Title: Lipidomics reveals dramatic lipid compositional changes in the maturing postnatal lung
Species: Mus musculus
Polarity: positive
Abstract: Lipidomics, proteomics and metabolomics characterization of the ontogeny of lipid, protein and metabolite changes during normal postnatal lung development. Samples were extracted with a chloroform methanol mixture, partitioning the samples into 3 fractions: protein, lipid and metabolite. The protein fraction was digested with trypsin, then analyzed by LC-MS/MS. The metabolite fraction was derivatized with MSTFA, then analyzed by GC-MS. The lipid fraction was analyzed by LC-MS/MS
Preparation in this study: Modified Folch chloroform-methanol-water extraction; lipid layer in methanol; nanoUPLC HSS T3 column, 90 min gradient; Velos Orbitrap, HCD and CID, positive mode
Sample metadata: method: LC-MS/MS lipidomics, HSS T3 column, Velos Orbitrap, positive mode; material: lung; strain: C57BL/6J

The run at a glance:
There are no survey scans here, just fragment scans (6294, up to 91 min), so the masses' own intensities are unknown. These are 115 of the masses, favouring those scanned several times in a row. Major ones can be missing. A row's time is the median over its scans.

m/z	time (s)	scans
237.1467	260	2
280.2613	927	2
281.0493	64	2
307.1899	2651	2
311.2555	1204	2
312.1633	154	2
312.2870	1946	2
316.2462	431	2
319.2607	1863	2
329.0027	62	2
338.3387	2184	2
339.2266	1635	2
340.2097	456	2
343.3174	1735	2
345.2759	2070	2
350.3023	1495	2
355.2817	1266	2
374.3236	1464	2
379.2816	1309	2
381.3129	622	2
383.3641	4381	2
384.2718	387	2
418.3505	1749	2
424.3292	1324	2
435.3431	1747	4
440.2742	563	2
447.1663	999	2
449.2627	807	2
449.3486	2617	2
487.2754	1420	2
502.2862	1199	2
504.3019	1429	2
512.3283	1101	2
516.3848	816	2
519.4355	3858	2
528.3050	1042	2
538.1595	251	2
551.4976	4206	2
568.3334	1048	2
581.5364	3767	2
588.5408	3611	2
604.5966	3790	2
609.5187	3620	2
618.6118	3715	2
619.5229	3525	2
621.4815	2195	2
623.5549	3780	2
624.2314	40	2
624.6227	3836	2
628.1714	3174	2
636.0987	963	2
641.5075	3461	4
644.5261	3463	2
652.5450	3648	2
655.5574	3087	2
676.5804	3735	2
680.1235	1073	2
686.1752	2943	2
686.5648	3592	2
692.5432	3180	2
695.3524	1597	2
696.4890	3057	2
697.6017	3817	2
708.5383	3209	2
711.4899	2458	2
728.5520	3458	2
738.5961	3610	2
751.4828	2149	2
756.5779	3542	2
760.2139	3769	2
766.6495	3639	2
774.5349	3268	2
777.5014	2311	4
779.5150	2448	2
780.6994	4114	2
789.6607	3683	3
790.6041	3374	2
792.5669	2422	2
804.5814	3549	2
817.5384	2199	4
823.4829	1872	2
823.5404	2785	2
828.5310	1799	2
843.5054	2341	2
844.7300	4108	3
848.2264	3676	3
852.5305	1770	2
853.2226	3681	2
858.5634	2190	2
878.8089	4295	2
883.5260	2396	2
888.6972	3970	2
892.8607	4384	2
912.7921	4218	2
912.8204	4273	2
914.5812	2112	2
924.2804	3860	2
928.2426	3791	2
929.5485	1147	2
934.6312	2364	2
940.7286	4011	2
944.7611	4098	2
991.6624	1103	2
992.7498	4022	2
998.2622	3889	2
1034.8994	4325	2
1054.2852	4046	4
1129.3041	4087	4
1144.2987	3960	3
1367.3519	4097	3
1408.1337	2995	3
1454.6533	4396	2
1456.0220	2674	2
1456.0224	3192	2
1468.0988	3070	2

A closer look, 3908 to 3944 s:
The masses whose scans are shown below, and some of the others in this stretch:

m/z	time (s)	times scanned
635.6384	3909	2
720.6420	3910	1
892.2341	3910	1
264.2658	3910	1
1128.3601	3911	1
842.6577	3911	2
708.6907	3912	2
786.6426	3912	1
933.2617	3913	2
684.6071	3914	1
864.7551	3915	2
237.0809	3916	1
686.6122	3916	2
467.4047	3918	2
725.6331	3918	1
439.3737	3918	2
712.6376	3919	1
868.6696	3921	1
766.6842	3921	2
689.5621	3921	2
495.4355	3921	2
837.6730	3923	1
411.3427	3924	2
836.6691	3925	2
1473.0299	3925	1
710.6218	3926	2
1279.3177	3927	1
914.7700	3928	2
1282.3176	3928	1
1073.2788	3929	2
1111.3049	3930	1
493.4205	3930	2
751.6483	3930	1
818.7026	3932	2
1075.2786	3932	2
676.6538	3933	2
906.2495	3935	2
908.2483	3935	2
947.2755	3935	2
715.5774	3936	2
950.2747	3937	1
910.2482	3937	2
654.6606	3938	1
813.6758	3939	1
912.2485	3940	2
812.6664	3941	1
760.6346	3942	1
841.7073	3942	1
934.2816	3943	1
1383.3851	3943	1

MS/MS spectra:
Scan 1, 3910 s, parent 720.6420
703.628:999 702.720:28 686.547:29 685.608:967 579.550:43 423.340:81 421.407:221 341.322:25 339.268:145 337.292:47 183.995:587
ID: Best ion formula, uncertain: C45H86NO5+. A better scan would help confirm this.

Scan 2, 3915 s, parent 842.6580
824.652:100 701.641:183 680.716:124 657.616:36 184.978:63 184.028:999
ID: Precursor loses H2O to 824.652, C2H8NO4P to 701.641. No confident formula. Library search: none.

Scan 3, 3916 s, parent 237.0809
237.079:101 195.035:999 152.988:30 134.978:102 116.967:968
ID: Likely inorganic or metal-containing ion.

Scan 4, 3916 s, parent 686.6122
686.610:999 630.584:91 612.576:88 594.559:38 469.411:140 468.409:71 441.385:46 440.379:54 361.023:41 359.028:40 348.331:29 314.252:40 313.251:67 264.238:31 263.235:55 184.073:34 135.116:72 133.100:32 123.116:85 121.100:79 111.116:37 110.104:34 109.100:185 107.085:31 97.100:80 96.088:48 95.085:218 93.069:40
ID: Low-mass fragments fit 135.116 C10H15+, 133.100 C10H13+, 123.116 C9H15+, 121.100 C9H13+, 111.116 C8H15+, 109.100 C8H13+, 107.085 C8H11+, 97.100 C7H13+, 95.085 C7H11+, 93.069 C7H9+. No confident formula. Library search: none.

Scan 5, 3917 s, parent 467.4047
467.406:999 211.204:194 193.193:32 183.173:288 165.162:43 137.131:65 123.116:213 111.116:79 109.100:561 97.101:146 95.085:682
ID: Best ion formula, uncertain: C29H55O4+. Likely class: Glycerolipids.
Peaks: 467.406 C29H55O4+ precursor; 211.204 C14H27O+; 183.173 C12H23O+; 165.162 C12H21+; 137.131 C10H17+; 123.116 C9H15+; 111.116 C8H15+; 109.100 C8H13+; 97.101 C7H13+; 95.085 C7H11+

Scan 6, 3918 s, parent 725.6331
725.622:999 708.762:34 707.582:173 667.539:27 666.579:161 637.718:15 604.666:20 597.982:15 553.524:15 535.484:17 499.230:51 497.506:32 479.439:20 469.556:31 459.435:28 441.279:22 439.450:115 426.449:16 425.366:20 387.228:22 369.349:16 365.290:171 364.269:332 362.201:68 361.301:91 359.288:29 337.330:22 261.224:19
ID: Composition C43H85N2O6+; not identified further. Another ion of the same compound would help confirm this.

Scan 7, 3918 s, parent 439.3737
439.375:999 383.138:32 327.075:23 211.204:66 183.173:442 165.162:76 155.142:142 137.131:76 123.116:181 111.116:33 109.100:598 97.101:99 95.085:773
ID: Best ion formula, uncertain: C27H51O4+. Likely class: Glycerolipids.
Peaks: 439.375 C27H51O4+ precursor; 211.204 C14H27O+; 183.173 C12H23O+; 165.162 C12H21+; 155.142 C10H19O+; 137.131 C10H17+; 123.116 C9H15+; 111.116 C8H15+; 109.100 C8H13+; 97.101 C7H13+; 95.085 C7H11+

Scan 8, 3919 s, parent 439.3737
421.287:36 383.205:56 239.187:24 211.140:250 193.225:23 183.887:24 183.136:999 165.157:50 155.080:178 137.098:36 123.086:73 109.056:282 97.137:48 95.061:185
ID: Best ion formula, uncertain: C27H51O4+. A better scan would help confirm this. Much of the strong signal is not assigned to this ion.

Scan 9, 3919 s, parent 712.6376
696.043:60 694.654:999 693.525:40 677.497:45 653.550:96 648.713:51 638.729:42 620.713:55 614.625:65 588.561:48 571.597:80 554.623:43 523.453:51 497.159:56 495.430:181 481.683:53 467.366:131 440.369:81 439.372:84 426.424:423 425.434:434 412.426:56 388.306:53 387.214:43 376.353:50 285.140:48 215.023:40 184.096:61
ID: Best ion formula, uncertain: C43H86NO6+.

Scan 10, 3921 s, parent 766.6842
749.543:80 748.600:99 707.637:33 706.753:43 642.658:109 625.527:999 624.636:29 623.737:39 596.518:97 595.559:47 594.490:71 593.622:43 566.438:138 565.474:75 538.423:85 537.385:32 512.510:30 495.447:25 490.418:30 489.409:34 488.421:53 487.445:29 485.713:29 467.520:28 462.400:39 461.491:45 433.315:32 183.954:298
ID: Best ion formula, uncertain: C47H92NO6+.

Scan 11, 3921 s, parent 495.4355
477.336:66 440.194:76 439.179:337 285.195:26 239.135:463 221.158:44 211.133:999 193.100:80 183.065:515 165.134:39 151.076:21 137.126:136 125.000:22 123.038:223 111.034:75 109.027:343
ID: Composition C31H59O4+; not identified further. A better scan would help confirm this.

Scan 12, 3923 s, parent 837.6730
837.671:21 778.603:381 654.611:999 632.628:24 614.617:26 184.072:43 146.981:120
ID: Likely the lipid SM 42:1;O2 (C47H95N2O6P, [M+Na]+).
Peaks: 837.671 C47H95N2NaO6P+ precursor; 778.603 C44H86NNaO6P+ (C3H9N lost); 654.611 C42H81NNaO2+; 146.981 C2H5NaO4P+

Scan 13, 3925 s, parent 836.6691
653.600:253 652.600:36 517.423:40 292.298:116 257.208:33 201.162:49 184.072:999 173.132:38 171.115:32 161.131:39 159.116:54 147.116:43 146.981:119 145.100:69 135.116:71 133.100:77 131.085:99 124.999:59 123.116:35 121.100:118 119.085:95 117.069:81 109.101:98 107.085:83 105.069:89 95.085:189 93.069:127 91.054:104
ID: Low-mass fragments fit 159.116 C12H15+, 145.100 C11H13+, 135.116 C10H15+, 133.100 C10H13+, 131.085 C10H11+, 121.100 C9H13+, 119.085 C9H11+, 117.069 C9H9+, 109.101 C8H13+, 107.085 C8H11+, 105.069 C8H9+, 95.085 C7H11+, 93.069 C7H9+, 91.054 C7H7+. No confident formula. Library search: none. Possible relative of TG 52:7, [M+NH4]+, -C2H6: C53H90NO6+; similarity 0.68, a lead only.

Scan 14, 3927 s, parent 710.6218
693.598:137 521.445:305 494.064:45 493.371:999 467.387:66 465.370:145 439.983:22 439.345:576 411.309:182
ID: Best ion formula, uncertain: C43H84NO6+.

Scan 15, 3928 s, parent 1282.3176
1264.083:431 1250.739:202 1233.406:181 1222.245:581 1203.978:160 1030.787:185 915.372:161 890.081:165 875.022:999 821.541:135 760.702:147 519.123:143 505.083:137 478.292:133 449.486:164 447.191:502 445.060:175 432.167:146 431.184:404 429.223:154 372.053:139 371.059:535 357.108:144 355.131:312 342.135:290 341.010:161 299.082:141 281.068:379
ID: Best ion formula, uncertain: C63H58Cl2N9O17+.
Peaks: 1222.245 C60H48Cl2N8O17+•

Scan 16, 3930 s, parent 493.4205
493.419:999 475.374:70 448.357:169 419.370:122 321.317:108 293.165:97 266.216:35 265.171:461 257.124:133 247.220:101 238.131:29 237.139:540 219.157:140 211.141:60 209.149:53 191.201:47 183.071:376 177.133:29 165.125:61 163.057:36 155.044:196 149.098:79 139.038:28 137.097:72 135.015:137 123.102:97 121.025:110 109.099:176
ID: Low-mass fragments fit 155.044 C6H7N2O3+, 139.038 C7H7O3+. No confident formula. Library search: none.

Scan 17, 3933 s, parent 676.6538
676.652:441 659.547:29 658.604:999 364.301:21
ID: Best ion formula, uncertain: C44H86NO3+. A better scan would help confirm this. Much of the strong signal is not assigned to this ion.

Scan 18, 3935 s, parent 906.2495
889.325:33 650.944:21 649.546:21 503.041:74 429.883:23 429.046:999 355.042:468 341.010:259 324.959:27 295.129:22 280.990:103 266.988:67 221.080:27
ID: Likely siloxane background ion. A better scan would help confirm this.

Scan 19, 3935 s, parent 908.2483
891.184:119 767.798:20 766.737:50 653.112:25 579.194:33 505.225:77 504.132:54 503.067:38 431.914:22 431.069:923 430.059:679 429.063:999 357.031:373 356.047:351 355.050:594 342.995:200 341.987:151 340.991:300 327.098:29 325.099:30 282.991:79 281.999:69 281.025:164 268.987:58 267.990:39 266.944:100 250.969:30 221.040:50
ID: Likely siloxane background ion. A better scan would help confirm this.

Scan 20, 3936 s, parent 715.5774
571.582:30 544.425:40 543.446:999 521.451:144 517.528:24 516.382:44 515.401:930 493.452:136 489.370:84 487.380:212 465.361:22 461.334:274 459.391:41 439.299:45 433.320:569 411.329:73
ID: Composition C43H80NaO6+; not identified further. A better scan would help confirm this. Much of the strong signal is not assigned to this ion.

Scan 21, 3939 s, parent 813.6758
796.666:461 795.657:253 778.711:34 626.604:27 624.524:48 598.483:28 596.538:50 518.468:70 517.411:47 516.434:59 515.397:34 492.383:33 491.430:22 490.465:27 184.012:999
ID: Best ion formula, uncertain: C51H90NO6+. The selected precursor is its M+1 isotope peak.

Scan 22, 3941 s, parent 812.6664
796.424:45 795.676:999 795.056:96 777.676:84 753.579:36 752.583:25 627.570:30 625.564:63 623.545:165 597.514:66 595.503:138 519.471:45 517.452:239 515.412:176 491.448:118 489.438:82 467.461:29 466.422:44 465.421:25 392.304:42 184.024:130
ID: Best ion formula, uncertain: C51H90NO6+. A better scan would help confirm this.

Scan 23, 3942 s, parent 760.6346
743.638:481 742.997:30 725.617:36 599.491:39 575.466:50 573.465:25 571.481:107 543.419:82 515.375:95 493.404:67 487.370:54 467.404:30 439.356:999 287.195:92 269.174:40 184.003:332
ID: Best ion formula, uncertain: C47H86NO6+. A better scan would help confirm this. Much of the strong signal is not assigned to this ion.

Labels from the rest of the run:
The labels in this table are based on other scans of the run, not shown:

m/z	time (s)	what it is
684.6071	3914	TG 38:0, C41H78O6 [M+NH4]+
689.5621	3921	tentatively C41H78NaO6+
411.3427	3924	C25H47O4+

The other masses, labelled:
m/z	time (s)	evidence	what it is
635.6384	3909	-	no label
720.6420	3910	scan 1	tentatively C45H86NO5+
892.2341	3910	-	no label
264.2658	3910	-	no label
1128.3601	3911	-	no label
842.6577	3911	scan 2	no label
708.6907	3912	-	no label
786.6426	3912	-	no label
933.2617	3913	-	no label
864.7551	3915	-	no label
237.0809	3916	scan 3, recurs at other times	probably an inorganic or metal-containing ion (perhaps background, or a peak's tail)
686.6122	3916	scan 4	no label
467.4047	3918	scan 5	tentatively C29H55O4+
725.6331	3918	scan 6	probably C43H85N2O6+
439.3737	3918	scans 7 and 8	tentatively C27H51O4+
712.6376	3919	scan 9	tentatively C43H86NO6+
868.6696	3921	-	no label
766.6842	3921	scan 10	tentatively C47H92NO6+
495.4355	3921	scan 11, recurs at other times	probably C31H59O4+ (perhaps background, or a peak's tail)
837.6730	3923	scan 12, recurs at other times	likely SM 42:1;O2, C47H95N2O6P [M+Na]+ (perhaps background, or a peak's tail)
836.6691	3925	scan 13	no label
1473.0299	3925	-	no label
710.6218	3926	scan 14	tentatively C43H84NO6+
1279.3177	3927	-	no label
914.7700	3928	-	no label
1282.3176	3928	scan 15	tentatively C63H58Cl2N9O17+
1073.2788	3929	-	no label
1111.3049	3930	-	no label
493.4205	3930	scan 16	no label
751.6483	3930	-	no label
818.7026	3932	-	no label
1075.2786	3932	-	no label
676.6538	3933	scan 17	tentatively C44H86NO3+ (the spectrum may be mixed)
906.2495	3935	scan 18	probably a siloxane background ion
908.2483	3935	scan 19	probably a siloxane background ion
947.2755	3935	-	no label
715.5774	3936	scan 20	probably C43H80NaO6+ (the spectrum may be mixed)
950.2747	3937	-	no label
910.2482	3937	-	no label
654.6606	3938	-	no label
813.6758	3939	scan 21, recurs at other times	perhaps an isotope peak of C51H90NO6+ (perhaps background, or a peak's tail)
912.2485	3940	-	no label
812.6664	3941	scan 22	tentatively C51H90NO6+
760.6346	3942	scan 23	tentatively C47H86NO6+ (the spectrum may be mixed)
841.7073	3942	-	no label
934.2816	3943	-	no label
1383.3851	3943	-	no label